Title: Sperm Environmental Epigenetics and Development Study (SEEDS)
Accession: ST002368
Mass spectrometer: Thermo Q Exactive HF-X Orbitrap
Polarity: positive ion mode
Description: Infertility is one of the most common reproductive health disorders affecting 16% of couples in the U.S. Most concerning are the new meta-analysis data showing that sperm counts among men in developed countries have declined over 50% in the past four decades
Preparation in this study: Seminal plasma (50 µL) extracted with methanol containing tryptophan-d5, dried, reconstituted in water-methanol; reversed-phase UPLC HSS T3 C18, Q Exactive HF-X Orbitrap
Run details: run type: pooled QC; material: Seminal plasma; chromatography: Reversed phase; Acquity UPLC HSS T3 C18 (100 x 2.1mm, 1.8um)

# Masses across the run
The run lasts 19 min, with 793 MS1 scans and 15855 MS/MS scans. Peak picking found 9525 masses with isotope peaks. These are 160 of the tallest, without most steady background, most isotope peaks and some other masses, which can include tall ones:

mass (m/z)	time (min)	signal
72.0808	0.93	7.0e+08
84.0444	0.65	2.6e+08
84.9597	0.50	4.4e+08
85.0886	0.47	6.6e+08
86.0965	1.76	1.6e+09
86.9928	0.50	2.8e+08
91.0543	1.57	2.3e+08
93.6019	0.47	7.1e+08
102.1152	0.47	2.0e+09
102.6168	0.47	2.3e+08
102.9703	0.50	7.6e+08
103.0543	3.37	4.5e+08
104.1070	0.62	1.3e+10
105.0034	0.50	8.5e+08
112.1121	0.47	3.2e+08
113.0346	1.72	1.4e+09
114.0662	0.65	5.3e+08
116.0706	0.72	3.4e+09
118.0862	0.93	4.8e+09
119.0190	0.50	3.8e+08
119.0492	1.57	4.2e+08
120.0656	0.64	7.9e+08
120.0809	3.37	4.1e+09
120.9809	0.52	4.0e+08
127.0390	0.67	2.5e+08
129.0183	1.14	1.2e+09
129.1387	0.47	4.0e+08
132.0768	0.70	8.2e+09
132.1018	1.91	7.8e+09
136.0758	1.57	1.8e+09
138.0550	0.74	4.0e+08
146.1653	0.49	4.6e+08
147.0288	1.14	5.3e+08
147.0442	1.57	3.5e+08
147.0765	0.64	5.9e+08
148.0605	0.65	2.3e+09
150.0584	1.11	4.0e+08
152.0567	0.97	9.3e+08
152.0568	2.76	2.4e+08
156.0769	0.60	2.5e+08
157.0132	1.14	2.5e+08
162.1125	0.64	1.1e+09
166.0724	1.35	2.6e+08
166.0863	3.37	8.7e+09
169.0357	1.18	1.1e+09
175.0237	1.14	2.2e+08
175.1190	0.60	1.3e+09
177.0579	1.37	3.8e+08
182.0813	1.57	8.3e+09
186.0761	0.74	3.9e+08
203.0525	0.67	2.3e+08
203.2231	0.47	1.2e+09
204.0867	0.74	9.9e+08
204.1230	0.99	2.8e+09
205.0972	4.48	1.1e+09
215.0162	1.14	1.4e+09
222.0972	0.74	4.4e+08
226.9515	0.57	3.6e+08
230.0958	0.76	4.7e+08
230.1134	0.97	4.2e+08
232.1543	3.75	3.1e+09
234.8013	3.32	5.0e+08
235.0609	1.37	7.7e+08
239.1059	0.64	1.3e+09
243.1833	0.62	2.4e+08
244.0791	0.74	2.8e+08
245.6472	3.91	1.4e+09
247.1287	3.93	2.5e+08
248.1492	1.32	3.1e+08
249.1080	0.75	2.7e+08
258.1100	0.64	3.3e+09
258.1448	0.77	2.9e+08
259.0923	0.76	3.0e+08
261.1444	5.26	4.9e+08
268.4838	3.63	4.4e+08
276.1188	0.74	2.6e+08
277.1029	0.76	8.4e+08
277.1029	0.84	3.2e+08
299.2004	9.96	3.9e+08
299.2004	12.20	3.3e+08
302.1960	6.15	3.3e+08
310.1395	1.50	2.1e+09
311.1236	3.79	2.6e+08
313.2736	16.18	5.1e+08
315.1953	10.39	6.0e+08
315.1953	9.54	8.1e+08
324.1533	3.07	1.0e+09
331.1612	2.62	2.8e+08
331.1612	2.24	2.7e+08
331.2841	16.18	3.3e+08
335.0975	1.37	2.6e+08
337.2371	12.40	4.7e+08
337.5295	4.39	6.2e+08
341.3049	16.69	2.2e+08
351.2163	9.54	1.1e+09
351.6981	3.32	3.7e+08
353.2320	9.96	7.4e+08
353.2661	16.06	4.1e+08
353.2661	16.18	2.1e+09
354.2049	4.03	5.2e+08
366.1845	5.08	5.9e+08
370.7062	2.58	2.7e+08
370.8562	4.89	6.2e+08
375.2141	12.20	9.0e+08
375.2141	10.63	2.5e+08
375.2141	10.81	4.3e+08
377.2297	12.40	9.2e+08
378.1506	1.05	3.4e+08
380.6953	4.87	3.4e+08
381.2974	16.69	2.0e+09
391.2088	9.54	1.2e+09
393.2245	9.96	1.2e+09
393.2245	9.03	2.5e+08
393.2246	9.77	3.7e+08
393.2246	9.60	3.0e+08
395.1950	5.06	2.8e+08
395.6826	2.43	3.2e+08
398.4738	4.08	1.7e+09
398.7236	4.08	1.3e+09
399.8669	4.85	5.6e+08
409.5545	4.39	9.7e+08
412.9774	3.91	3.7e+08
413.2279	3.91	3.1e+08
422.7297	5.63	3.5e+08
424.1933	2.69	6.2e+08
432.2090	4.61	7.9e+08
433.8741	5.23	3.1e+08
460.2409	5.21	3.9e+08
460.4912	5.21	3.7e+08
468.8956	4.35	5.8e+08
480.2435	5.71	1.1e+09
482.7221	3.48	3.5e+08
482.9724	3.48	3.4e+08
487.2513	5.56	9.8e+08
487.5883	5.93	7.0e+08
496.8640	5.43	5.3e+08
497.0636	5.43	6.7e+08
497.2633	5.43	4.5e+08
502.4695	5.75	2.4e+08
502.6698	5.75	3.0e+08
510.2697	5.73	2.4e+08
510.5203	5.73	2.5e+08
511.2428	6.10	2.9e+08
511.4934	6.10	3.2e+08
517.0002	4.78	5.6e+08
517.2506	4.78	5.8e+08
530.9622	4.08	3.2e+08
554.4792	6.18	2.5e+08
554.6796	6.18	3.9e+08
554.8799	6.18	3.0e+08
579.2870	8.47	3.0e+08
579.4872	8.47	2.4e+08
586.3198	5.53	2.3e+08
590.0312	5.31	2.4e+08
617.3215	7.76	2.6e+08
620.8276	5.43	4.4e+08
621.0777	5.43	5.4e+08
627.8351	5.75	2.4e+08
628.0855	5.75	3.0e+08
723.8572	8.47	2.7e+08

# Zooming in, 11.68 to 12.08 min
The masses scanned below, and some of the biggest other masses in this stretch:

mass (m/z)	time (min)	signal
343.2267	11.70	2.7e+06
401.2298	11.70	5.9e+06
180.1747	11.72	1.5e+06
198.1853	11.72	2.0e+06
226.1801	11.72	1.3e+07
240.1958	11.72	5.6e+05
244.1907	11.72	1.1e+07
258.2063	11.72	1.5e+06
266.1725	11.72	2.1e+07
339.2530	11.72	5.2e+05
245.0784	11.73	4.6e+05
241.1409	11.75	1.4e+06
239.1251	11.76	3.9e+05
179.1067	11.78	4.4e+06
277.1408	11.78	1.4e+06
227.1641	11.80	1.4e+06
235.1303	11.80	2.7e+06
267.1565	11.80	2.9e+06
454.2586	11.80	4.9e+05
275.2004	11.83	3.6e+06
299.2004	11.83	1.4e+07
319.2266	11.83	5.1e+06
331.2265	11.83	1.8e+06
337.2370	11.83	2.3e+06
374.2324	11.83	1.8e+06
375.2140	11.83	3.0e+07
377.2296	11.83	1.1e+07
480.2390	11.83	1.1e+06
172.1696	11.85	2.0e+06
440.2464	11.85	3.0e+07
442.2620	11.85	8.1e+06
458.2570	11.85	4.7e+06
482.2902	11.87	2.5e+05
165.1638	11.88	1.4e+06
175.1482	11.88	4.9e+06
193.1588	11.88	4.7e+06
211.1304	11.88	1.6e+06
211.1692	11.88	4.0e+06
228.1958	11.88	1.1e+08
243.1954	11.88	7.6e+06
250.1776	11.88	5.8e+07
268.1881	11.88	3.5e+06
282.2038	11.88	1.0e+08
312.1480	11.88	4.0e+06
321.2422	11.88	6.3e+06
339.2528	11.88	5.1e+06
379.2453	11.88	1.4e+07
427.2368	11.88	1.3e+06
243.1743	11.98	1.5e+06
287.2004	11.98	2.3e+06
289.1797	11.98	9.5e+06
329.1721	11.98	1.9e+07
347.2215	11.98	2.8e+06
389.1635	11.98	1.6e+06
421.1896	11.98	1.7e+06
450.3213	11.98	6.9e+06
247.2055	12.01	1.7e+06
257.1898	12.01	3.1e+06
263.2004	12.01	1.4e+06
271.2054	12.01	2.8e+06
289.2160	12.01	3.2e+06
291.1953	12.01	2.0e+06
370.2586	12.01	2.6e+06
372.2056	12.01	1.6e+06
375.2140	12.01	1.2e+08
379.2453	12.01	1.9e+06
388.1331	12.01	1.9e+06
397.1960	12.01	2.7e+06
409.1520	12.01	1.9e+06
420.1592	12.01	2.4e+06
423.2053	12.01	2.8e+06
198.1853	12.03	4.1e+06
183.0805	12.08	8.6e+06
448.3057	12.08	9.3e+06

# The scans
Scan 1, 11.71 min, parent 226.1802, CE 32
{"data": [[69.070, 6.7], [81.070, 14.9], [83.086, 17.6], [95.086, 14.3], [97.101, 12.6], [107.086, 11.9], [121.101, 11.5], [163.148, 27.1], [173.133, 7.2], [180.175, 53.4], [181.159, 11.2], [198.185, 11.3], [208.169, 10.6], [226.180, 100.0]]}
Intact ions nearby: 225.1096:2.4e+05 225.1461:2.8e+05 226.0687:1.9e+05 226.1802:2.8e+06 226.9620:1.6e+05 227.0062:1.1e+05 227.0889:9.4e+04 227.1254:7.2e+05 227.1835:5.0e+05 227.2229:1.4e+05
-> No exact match. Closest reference: FA 13:1;O2 ([M+H-H2O]+ 227.1642), shifted by -0.9840 (+HN -O). That gives C13H24NO2+. Treat the relationship as a lead only.
Annotated peaks: 69.070 C5H9+; 81.070 C6H9+; 83.086 C6H11+; 95.086 C7H11+; 97.101 C7H13+; 107.086 C8H11+; 121.101 C9H13+; 163.148 C12H19+ loss of CH5NO2; 180.175 C12H22N+ loss of CH2O2; 181.159 C12H21O+ loss of CH3NO; 226.180 precursor

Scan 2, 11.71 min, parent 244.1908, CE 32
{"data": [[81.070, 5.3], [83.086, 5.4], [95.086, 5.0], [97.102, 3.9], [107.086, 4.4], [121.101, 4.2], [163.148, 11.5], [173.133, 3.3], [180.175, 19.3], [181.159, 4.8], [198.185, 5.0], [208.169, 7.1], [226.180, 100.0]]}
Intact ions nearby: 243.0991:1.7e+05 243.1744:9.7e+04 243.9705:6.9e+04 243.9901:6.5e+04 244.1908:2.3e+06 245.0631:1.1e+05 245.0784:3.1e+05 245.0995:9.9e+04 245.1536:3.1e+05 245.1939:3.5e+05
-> Ion C13H26NO3+, likely [M+H]+ of C13H25NO3; structure open. Likely class: Fatty Acyls.
Chance of each structure for C13H25NO3 [M+H]+: 13-amino-13-oxotridecanoic acid, NC(=O)CCCCCCCCCCCC(=O)O (in silico) (21%); other (79%)
Annotated peaks: 81.070 C6H9+; 83.086 C6H11+; 95.086 C7H11+; 107.086 C8H11+; 121.101 C9H13+; 163.148 C12H19+; 180.175 C12H22N+ loss of CH2O2 + H2O; 181.159 C12H21O+ loss of CH5NO2; 198.185 C12H24NO+ loss of CH2O2; 208.169 C13H22NO+ loss of 2 H2O; 226.180 C13H24NO2+ loss of H2O

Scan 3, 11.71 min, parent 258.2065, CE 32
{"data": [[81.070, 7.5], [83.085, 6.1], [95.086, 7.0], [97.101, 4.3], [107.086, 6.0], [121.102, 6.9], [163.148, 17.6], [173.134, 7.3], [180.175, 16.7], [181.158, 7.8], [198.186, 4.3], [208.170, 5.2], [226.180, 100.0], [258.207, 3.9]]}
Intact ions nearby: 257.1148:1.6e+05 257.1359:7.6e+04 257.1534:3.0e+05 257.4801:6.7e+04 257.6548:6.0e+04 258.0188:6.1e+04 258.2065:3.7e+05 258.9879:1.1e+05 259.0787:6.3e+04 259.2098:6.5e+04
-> Ion C14H28NO3+, likely [M+H]+ of C14H27NO3; structure open. Likely class: Fatty Acyls.
Chance of each structure for C14H27NO3 [M+H]+: COC(=O)CCCCCCCCCCCC(N)=O (in silico) (9%); 14-amino-14-oxotetradecanoic acid, NC(=O)CCCCCCCCCCCCC(=O)O (in silico) (3%); other (88%)
Annotated peaks: 81.070 C6H9+; 83.085 C6H11+; 95.086 C7H11+; 97.101 C7H13+; 107.086 C8H11+; 121.102 C9H13+; 163.148 C12H19+; 180.175 C12H22N+ loss of C2H6O3; 181.158 C12H21O+ loss of C2H7NO2; 208.170 C13H22NO+; 226.180 C13H24NO2+ loss of CH4O; 258.207 precursor

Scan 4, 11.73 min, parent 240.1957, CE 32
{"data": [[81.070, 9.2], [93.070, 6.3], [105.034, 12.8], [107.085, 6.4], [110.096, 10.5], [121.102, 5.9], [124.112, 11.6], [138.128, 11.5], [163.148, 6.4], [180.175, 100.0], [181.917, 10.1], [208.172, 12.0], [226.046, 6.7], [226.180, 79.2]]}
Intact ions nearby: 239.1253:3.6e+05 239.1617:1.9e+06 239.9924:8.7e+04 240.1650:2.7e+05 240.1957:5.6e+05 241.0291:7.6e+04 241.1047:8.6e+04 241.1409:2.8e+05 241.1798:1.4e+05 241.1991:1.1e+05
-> Composition C14H26NO2+; not identified further.
Annotated peaks: 81.070 C6H9+; 93.070 C7H9+; 105.034 C7H5O+; 107.085 C8H11+; 110.096 C7H12N+; 121.102 C9H13+; 124.112 C8H14N+; 138.128 C9H16N+; 163.148 C12H19+ loss of C2H7NO2; 180.175 C12H22N+ loss of C2H4O2; 226.180 C13H24NO2+ loss of CH2

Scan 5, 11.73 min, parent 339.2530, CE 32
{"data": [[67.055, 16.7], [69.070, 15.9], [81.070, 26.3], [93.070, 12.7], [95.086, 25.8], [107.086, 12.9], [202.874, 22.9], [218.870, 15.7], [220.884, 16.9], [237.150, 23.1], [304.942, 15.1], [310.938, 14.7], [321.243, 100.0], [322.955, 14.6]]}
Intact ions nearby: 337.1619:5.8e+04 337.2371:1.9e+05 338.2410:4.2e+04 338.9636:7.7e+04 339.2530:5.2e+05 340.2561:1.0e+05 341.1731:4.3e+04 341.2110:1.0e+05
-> Ion C20H35O4+, likely [M+H]+ of C20H34O4; structure open.
Annotated peaks: 67.055 C5H7+; 69.070 C5H9+; 81.070 C6H9+; 93.070 C7H9+; 95.086 C7H11+; 107.086 C8H11+; 237.150 C14H21O3+; 321.243 C20H33O3+ loss of H2O

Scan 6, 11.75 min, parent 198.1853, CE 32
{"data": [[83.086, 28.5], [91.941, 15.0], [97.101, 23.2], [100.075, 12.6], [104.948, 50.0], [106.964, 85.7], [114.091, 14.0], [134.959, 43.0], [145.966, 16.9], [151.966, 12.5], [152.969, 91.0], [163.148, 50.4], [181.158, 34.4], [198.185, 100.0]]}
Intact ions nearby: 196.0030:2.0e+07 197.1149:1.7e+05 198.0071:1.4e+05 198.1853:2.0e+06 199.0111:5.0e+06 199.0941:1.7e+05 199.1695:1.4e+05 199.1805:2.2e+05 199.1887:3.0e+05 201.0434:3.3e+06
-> Elutes with scan 1, which has this ion among its fragments, so it may be a piece formed before the scan. Without that clue: Ion formula probably C12H24NO+. Much of the strong signal is not assigned to this ion.

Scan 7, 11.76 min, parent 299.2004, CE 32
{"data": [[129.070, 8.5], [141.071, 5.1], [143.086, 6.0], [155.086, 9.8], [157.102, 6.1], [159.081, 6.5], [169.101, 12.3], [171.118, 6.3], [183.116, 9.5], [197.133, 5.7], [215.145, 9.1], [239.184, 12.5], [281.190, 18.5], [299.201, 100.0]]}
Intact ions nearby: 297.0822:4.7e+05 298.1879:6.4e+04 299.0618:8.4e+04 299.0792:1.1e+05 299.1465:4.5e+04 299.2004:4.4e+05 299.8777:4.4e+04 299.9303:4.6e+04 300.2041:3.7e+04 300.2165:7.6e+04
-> Tentatively 15-deoxy-PGJ2, CCCCCC=CC=C1C(=O)C=CC1CC=CCCCC(=O)O (C20H28O3, [M+H-H2O]+).
Chance of each structure: 15-deoxy-PGJ2, CCCCCC=CC=C1C(=O)C=CC1CC=CCCCC(=O)O as [M+H-H2O]+ (50%); Prostaglandin J2, CCCCCC(O)C=CC1C(=O)C=CC1CC=CCCCC(=O)O as [M+H-2H2O]+ (7%); 15-deoxy-Delta(12,14)-prostaglandin A2, CCCCCC=CC=C1C=CC(=O)C1CC=CCCCC(=O)O as [M+H-H2O]+ (5%); CCCCCC=CC=C1C(=O)CCC1C=CC(O)CCCC(=O)O as [M+H-2H2O]+ (5%); other (33%)
Annotated peaks: 129.070 C10H9+; 141.071 C11H9+; 143.086 C11H11+; 155.086 C12H11+; 157.102 C12H13+; 159.081 C11H11O+; 169.101 C13H13+; 171.118 C13H15+; 197.133 C15H17+; 281.190 C20H25O+ loss of H2O; 299.201 precursor

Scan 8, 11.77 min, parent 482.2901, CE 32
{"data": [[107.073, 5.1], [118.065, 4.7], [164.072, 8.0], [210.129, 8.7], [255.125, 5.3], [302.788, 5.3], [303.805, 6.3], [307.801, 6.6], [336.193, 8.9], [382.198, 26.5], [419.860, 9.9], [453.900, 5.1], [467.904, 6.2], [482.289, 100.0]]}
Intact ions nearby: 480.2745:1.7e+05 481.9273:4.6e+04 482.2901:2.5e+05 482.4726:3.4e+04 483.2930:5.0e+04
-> Composition C29H40NO5+; not identified further. A better scan would help confirm this.

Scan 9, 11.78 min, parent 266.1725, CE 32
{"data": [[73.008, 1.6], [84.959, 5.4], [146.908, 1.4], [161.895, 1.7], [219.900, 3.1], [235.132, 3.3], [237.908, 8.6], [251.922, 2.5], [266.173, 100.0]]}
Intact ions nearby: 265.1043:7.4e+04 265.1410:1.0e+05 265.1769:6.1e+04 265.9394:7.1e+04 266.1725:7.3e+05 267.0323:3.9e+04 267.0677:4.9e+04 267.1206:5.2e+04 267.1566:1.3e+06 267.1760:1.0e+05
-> Appears at about the same time as scan 2, and together they fit one molecule, C13H25NO3, as [M+H]+ there and [M+Na]+ here. Going by this scan only: Reads as inorganic or metal-containing ion. A better scan would help confirm this.

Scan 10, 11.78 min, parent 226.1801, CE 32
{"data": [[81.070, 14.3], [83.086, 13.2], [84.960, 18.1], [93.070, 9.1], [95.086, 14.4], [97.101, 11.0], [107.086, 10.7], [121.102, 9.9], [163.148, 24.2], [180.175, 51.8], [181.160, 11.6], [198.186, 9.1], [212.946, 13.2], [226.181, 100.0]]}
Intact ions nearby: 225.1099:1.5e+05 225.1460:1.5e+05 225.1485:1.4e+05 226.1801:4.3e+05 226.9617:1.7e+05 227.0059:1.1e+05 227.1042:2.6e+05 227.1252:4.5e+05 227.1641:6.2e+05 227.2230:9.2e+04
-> Elutes with scan 2, and together they fit one molecule, C13H25NO3, as [M+H]+ there and [M+H-H2O]+ here. The ion is then C13H24NO2+.
Annotated peaks: 81.070 C6H9+; 83.086 C6H11+; 93.070 C7H9+; 95.086 C7H11+; 97.101 C7H13+; 107.086 C8H11+; 121.102 C9H13+; 163.148 C12H19+ loss of CH5NO2; 180.175 C12H22N+ loss of CH2O2; 198.186 C12H24NO+ loss of CO; 226.181 precursor

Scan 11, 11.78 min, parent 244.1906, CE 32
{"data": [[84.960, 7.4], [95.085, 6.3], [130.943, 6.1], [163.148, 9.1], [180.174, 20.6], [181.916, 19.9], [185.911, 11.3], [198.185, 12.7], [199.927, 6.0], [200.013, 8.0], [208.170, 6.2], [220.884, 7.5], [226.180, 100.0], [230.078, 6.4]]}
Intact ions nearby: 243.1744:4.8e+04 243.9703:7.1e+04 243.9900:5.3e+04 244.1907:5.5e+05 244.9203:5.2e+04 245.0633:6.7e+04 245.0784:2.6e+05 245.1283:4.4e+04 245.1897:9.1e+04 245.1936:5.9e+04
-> Likely N-Undecanoylglycine, CCCCCCCCCCC(=O)NCC(=O)O or a close isomer (C13H25NO3, [M+H]+). Likely class: Carboxylic acids and derivatives.
Annotated peaks: 95.085 C7H11+; 163.148 C12H19+; 180.174 C12H22N+ loss of CH2O2 + H2O; 198.185 C12H24NO+ loss of CH2O2; 208.170 C13H22NO+ loss of 2 H2O; 226.180 C13H24NO2+ loss of H2O

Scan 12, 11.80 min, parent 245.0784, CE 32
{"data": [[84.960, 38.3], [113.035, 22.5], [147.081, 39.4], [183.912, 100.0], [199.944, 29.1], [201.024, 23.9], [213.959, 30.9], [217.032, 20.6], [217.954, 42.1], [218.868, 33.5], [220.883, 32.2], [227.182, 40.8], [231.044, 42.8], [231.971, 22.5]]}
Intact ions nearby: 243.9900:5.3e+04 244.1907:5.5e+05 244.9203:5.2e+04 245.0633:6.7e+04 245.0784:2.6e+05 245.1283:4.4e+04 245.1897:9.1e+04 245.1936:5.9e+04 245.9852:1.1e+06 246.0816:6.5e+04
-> By mass alone: 113.035 C4H5N2O2+. The spectrum may be mixed.

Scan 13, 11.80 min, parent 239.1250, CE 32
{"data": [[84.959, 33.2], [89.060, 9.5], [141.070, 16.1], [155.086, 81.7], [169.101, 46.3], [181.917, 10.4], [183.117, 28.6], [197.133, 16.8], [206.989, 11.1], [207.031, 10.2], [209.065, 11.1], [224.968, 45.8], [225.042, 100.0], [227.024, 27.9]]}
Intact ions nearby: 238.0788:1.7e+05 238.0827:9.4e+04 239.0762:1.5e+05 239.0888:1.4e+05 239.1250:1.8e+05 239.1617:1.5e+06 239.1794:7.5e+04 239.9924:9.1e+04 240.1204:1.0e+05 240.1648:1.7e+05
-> Reads as siloxane background ion. A better scan would help confirm this. The spectrum may be mixed.

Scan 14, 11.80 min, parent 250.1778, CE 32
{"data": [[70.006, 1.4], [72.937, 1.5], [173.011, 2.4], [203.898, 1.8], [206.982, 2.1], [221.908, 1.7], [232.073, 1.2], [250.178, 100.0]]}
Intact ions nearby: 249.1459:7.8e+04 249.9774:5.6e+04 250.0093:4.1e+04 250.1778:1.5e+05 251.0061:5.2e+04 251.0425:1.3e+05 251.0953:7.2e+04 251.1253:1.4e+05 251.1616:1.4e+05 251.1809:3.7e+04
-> Composition C13H25NNaO2+; not identified further. This ion alone may not settle the call.

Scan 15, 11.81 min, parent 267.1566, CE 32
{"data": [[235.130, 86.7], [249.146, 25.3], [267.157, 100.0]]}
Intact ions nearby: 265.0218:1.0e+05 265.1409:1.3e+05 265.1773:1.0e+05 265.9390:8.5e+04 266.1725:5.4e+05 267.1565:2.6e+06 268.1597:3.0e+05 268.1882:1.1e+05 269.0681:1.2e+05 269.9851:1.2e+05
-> Ion C13H24NaO4+, likely [M+Na]+ of C13H24O4; structure open. A better scan would help confirm this.
Chance of each structure for C13H24O4 [M+Na]+: Brassylic acid, O=C(O)CCCCCCCCCCCC(=O)O (12%); other (88%)
Annotated peaks: 235.130 C12H20NaO3+ loss of CH4O; 249.146 C13H22NaO3+ loss of H2O; 267.157 precursor

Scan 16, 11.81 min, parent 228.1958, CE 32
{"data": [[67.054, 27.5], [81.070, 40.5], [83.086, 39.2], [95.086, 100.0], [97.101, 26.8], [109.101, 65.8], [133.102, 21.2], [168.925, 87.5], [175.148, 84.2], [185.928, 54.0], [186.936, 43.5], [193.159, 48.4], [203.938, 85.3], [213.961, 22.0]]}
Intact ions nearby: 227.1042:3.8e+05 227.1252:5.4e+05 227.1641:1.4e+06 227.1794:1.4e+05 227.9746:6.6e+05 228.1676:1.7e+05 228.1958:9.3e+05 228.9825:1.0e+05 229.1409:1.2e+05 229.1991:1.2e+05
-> Composition C13H26NO2+; not identified further.
Annotated peaks: 67.054 C5H7+; 81.070 C6H9+; 83.086 C6H11+; 95.086 C7H11+; 97.101 C7H13+; 109.101 C8H13+; 133.102 C10H13+; 175.148 C13H19+ loss of 2 H2O + NH3; 193.159 C13H21O+ loss of H2O + NH3

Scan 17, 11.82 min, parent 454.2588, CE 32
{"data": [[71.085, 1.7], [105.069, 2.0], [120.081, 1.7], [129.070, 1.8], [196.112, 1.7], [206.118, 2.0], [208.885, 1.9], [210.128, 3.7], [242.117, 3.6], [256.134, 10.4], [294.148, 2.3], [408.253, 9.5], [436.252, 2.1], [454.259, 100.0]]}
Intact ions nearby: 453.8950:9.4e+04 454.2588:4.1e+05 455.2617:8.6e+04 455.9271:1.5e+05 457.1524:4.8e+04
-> Composition C27H36NO5+; not identified further.
Annotated peaks: 71.085 C5H11+; 105.069 C8H9+; 120.081 C8H10N+; 129.070 C10H9+; 196.112 C14H14N+; 206.118 C12H16NO2+; 210.128 C15H16N+; 256.134 C16H18NO2+; 408.253 C26H34NO3+ loss of CH2O2; 454.259 precursor

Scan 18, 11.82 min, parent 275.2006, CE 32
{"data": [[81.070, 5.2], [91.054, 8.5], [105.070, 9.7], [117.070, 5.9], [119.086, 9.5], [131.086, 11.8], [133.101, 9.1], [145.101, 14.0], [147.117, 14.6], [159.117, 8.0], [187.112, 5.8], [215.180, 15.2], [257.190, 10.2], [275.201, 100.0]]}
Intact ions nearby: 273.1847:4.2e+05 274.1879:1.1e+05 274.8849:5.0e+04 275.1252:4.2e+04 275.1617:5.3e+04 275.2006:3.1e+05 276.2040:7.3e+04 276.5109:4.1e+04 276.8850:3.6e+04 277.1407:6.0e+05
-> Composition C18H27O2+; not identified further.
Annotated peaks: 81.070 C6H9+; 91.054 C7H7+; 105.070 C8H9+; 117.070 C9H9+; 119.086 C9H11+; 131.086 C10H11+; 133.101 C10H13+; 145.101 C11H13+; 147.117 C11H15+; 159.117 C12H15+; 187.112 C13H15O+ loss of C5H12O; 215.180 C16H23+ loss of C2H4O2; 257.190 C18H25O+ loss of H2O; 275.201 precursor

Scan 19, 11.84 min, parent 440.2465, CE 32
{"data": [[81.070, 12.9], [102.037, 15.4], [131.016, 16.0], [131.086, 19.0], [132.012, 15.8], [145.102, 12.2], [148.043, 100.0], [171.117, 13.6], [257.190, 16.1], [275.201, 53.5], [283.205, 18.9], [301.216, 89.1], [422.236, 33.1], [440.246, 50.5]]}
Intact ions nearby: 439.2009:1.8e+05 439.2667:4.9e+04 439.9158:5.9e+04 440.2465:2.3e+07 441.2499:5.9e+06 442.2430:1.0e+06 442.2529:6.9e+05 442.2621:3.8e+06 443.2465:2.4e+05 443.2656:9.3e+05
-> Composition C23H38NO5S+; not identified further.
Annotated peaks: 81.070 C6H9+; 102.037 C4H8NS+; 131.016 C5H7O2S+; 131.086 C10H11+; 132.012 C4H6NO2S+; 145.102 C11H13+; 148.043 C5H10NO2S+; 171.117 C13H15+; 257.190 C18H25O+; 275.201 C18H27O2+; 283.205 C20H27O+; 301.216 C20H29O2+; 422.236 C23H36NO4S+ loss of H2O; 440.246 precursor

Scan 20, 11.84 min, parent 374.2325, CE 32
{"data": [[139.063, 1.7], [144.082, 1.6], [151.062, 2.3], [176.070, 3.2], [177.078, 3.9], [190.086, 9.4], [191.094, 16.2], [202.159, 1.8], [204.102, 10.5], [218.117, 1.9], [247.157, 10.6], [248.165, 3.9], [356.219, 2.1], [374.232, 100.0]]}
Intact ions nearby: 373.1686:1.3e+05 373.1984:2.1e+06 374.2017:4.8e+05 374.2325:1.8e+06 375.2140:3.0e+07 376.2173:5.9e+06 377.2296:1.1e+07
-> Ion formula probably C22H32NO4+.
Annotated peaks: 139.063 C7H9NO2+•; 176.070 C10H10NO2+; 177.078 C10H11NO2+•; 190.086 C11H12NO2+; 191.094 C11H13NO2+•; 202.159 C14H20N+; 204.102 C12H14NO2+; 218.117 C13H16NO2+; 247.157 C15H21NO2+•; 248.165 C15H22NO2+; 374.232 precursor

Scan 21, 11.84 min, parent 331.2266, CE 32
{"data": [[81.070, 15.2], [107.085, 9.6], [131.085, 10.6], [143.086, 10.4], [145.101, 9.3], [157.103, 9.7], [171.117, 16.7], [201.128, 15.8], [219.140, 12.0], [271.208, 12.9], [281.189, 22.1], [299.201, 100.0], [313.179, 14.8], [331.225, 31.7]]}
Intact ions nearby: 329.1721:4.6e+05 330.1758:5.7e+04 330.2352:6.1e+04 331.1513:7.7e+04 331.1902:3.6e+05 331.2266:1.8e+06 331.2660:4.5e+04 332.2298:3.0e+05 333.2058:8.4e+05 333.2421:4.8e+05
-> Composition C21H31O3+; not identified further.
Annotated peaks: 81.070 C6H9+; 107.085 C8H11+; 131.085 C10H11+; 143.086 C11H11+; 145.101 C11H13+; 171.117 C13H15+; 201.128 C14H17O+; 299.201 C20H27O2+ loss of CH4O; 331.225 precursor

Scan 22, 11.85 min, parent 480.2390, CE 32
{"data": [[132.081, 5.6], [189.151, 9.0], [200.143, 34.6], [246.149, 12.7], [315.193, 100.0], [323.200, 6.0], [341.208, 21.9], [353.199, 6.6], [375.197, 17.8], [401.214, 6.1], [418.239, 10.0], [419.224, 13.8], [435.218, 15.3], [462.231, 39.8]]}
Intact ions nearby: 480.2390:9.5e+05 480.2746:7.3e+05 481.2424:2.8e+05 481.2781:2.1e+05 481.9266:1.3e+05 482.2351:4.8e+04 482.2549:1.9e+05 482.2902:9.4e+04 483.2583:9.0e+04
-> Ion C23H39NNaO6S+, likely [M+Na]+ of C23H39NO6S; structure open.
Annotated peaks: 132.081 C9H10N+; 200.143 C14H18N+; 246.149 C15H20NO2+; 315.193 C18H28NaO3+; 323.200 C22H27O2+; 341.208 C20H30NaO3+; 353.199 C16H33O6S+; 375.197 C20H32NaO3S+; 418.239 C22H37NNaO3S+ loss of CH2O3; 419.224 C22H36NaO4S+ loss of CH3NO2; 435.218 C22H36NaO5S+ loss of CH3NO

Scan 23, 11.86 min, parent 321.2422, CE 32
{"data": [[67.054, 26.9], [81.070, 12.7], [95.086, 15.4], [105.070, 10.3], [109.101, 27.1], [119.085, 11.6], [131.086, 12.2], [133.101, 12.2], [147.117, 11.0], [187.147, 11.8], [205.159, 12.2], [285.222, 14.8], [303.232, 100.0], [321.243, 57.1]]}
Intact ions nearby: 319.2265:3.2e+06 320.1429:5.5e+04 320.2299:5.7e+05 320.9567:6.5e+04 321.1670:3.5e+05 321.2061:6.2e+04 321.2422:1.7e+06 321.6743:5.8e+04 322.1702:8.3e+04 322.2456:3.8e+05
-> Composition C20H33O3+; not identified further.
Annotated peaks: 67.054 C5H7+; 81.070 C6H9+; 95.086 C7H11+; 105.070 C8H9+; 109.101 C8H13+; 119.085 C9H11+; 131.086 C10H11+; 133.101 C10H13+; 147.117 C11H15+; 205.159 C14H21O+; 285.222 C20H29O+ loss of 2 H2O; 303.232 C20H31O2+ loss of H2O; 321.243 precursor

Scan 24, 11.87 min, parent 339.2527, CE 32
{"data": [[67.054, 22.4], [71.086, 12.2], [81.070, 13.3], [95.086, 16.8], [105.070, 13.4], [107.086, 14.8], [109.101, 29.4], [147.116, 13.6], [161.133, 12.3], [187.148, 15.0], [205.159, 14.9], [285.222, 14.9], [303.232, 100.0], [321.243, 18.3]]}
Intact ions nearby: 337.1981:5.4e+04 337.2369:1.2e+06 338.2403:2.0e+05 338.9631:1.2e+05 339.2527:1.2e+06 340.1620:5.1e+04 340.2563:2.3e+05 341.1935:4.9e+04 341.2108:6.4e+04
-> Composition C20H35O4+; not identified further.
Annotated peaks: 67.054 C5H7+; 71.086 C5H11+; 81.070 C6H9+; 95.086 C7H11+; 105.070 C8H9+; 107.086 C8H11+; 109.101 C8H13+; 147.116 C11H15+; 161.133 C12H17+; 205.159 C14H21O+; 285.222 C20H29O+ loss of 3 H2O; 303.232 C20H31O2+ loss of 2 H2O; 321.243 C20H33O3+ loss of H2O

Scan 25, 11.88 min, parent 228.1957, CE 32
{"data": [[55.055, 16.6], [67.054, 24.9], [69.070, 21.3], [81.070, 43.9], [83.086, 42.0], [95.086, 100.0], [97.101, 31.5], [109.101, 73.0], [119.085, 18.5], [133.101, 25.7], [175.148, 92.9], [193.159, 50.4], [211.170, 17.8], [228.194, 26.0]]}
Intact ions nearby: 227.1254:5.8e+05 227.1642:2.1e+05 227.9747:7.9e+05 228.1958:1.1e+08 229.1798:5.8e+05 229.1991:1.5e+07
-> Composition C13H26NO2+; not identified further. Likely class: Fatty Acyls.
Annotated peaks: 55.055 C4H7+; 67.054 C5H7+; 69.070 C5H9+; 81.070 C6H9+; 83.086 C6H11+; 95.086 C7H11+; 97.101 C7H13+; 109.101 C8H13+; 119.085 C9H11+; 133.101 C10H13+; 175.148 C13H19+ loss of 2 H2O + NH3; 193.159 C13H21O+ loss of H2O + NH3; 211.170 C13H23O2+ loss of NH3; 228.194 precursor

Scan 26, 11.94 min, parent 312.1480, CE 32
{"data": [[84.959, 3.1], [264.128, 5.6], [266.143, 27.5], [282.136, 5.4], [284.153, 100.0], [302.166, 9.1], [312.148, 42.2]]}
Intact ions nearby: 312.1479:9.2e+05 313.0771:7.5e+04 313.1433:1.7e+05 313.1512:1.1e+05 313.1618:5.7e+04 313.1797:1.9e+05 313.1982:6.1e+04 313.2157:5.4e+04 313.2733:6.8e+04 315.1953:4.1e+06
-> Reads as calcium adduct ion (CaC14H26NO4+).

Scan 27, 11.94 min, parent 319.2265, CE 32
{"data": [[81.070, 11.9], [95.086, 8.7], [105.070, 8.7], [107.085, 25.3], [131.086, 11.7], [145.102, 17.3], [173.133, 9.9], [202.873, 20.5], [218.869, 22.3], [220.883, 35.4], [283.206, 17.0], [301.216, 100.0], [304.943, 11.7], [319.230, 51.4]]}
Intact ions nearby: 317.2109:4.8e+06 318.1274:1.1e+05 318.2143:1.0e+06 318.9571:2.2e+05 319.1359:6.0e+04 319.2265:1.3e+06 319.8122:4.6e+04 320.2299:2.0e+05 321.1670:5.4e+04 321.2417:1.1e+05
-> Mass differences fit H2O to 301.216, 2 H2O to 283.206. By mass alone: 107.085 C8H11+, 105.070 C8H9+, 95.086 C7H11+, 81.070 C6H9+.

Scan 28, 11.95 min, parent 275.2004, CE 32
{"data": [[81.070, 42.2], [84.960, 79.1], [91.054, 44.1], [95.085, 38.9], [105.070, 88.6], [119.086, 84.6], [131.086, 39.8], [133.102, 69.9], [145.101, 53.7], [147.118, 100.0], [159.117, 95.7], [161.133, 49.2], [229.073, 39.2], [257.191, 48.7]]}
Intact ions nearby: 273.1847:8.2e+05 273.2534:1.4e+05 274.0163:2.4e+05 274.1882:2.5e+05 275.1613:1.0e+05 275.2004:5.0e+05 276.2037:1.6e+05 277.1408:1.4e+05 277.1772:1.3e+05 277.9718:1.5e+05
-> Mass differences fit H2O to 257.191. By mass alone: 161.133 C12H17+, 159.117 C12H15+, 145.101 C11H13+, 133.102 C10H13+, 131.086 C10H11+, 119.086 C9H11+, 105.070 C8H9+, 95.085 C7H11+, 91.054 C7H7+, 81.070 C6H9+. Possible markers: 91.054 (benzyl or tropylium).

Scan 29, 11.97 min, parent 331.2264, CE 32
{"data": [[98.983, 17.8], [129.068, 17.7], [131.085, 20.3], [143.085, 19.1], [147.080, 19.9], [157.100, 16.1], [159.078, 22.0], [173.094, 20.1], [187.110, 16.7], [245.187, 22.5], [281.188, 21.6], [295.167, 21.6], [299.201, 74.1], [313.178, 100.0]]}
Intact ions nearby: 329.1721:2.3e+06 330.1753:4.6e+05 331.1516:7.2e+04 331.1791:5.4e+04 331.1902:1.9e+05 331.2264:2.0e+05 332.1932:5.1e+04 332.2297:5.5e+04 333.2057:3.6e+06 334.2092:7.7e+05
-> Composition C21H31O3+; not identified further. The spectrum may be mixed.

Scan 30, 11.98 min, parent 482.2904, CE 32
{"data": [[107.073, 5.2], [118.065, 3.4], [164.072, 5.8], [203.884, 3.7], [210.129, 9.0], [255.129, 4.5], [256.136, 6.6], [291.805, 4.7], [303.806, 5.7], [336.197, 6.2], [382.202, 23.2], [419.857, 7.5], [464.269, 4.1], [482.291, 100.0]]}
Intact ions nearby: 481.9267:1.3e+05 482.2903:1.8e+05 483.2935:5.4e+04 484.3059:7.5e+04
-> Composition C29H40NO5+; not identified further. A better scan would help confirm this.

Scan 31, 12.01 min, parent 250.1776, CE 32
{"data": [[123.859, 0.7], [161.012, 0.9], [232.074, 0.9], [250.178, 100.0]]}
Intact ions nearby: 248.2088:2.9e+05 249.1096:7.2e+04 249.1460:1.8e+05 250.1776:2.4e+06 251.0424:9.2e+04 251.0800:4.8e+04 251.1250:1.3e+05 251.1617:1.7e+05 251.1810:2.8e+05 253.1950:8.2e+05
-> Composition C13H25NNaO2+; not identified further. This ion alone may not settle the call.

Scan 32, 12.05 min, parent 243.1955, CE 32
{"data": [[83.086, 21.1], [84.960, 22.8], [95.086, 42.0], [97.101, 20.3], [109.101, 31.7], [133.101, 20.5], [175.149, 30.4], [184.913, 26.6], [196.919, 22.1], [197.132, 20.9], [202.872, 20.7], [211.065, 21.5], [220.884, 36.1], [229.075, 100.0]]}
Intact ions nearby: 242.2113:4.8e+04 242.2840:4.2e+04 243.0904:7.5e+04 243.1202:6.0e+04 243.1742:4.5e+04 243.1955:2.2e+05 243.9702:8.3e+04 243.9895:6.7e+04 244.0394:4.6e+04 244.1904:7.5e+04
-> Composition C14H27O3+; not identified further. A better scan would help confirm this. Much of the strong signal is not assigned to this ion. The spectrum may be mixed.

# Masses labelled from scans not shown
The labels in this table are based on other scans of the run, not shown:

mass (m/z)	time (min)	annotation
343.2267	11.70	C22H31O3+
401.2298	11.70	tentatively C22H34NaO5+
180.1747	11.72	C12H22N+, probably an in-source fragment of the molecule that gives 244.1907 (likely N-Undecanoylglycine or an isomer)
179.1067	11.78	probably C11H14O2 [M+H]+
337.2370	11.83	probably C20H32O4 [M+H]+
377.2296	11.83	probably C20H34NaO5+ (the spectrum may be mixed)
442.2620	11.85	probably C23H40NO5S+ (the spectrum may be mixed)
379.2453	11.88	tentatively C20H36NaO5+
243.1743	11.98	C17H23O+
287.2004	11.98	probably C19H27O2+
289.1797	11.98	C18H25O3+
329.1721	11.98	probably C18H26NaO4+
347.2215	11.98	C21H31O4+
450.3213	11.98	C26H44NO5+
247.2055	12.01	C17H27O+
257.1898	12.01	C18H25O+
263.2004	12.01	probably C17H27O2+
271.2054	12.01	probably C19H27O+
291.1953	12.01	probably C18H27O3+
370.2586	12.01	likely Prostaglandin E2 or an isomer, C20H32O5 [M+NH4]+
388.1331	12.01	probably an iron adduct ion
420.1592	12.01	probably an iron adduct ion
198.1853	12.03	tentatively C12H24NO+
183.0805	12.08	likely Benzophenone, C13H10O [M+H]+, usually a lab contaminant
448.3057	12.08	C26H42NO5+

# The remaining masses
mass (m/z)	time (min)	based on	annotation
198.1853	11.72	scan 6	tentatively C12H24NO+ (the spectrum may be mixed)
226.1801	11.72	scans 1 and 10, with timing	probably [M+H-H2O]+ of the molecule that gives 244.1907 (likely N-Undecanoylglycine or an isomer)
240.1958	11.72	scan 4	C14H26NO2+
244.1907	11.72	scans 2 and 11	likely N-Undecanoylglycine or an isomer, C13H25NO3 [M+H]+
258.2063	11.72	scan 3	probably C14H27NO3 [M+H]+
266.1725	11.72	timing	probably [M+Na]+ of the molecule that gives 244.1907 (likely N-Undecanoylglycine or an isomer)
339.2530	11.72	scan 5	probably C20H34O4 [M+H]+
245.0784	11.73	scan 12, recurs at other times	not assigned (perhaps background, or a peak's tail)
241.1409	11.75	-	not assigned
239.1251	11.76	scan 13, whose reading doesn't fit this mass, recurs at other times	not assigned (perhaps background, or a peak's tail)
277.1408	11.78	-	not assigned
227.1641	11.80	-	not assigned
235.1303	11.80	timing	probably an in-source fragment of the molecule that gives 267.1565 (C13H24O4)
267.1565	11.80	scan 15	probably C13H24O4 [M+Na]+
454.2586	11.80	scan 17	C27H36NO5+
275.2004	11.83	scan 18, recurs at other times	C18H27O2+ (perhaps background, or a peak's tail)
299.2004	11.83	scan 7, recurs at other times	tentatively 15-deoxy-PGJ2, C20H28O3 [M+H-H2O]+ (perhaps background, or a peak's tail)
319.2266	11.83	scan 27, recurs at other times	not assigned (perhaps background, or a peak's tail)
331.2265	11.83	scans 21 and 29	C21H31O3+
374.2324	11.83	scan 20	tentatively C22H32NO4+
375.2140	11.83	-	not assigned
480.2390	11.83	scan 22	probably C23H39NO6S [M+Na]+
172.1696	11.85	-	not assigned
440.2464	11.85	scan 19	C23H38NO5S+
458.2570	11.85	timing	probably [M+H]+ of the molecule that gives 480.2390 (C23H39NO6S)
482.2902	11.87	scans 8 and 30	probably C29H40NO5+
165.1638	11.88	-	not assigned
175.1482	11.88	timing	probably [M+H-2H2O]+ of the molecule that gives 228.1958 (C13H22O2)
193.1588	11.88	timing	probably [M+H-H2O]+ of the molecule that gives 228.1958 (C13H22O2)
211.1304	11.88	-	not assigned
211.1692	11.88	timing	probably [M+H]+ of the molecule that gives 228.1958 (C13H22O2)
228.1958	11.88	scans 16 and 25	C13H26NO2+, which with 211.1692, 193.1588 and 175.1482 fits [M+NH4]+ of C13H22O2
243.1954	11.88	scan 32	probably C14H27O3+ (the spectrum may be mixed)
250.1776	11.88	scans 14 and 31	probably C13H25NNaO2+
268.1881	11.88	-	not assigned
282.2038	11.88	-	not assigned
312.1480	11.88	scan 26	probably a calcium adduct ion
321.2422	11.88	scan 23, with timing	C20H33O3+, probably an in-source fragment of the molecule that gives 339.2528 (C20H35O4+)
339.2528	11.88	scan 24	C20H35O4+
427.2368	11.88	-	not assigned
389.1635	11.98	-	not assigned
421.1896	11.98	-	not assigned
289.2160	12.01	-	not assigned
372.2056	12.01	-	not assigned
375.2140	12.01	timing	probably [M+Na]+ of the molecule that gives 370.2586 (likely Prostaglandin E2 or an isomer)
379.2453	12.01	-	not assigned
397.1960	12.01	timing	probably [M+2Na-H]+ of the molecule that gives 370.2586 (likely Prostaglandin E2 or an isomer)
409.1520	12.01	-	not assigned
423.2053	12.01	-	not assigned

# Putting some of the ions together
- At 11.72 min, 4 masses probably come from one molecule, likely N-Undecanoylglycine or an isomer (C13H25NO3): 244.1907 [M+H]+, 266.1725 [M+Na]+, 226.1801 [M+H-H2O]+ and 180.1747 fragment.
- At 11.80 min, 2 masses probably come from one molecule, C13H24O4: 267.1565 [M+Na]+ and 235.1303 fragment.
- At 11.83 min, 2 masses probably come from one molecule, C23H39NO6S: 480.2390 [M+Na]+ and 458.2570 [M+H]+.
- At 11.88 min, 4 masses probably come from one molecule, C13H22O2: 228.1958 [M+NH4]+, 211.1692 [M+H]+, 193.1588 [M+H-H2O]+ and 175.1482 [M+H-2H2O]+.
- At 12.01 min, 3 masses probably come from one molecule, likely Prostaglandin E2 or an isomer (C20H32O5): 370.2586 [M+NH4]+, 375.2140 [M+Na]+ and 397.1960 [M+2Na-H]+.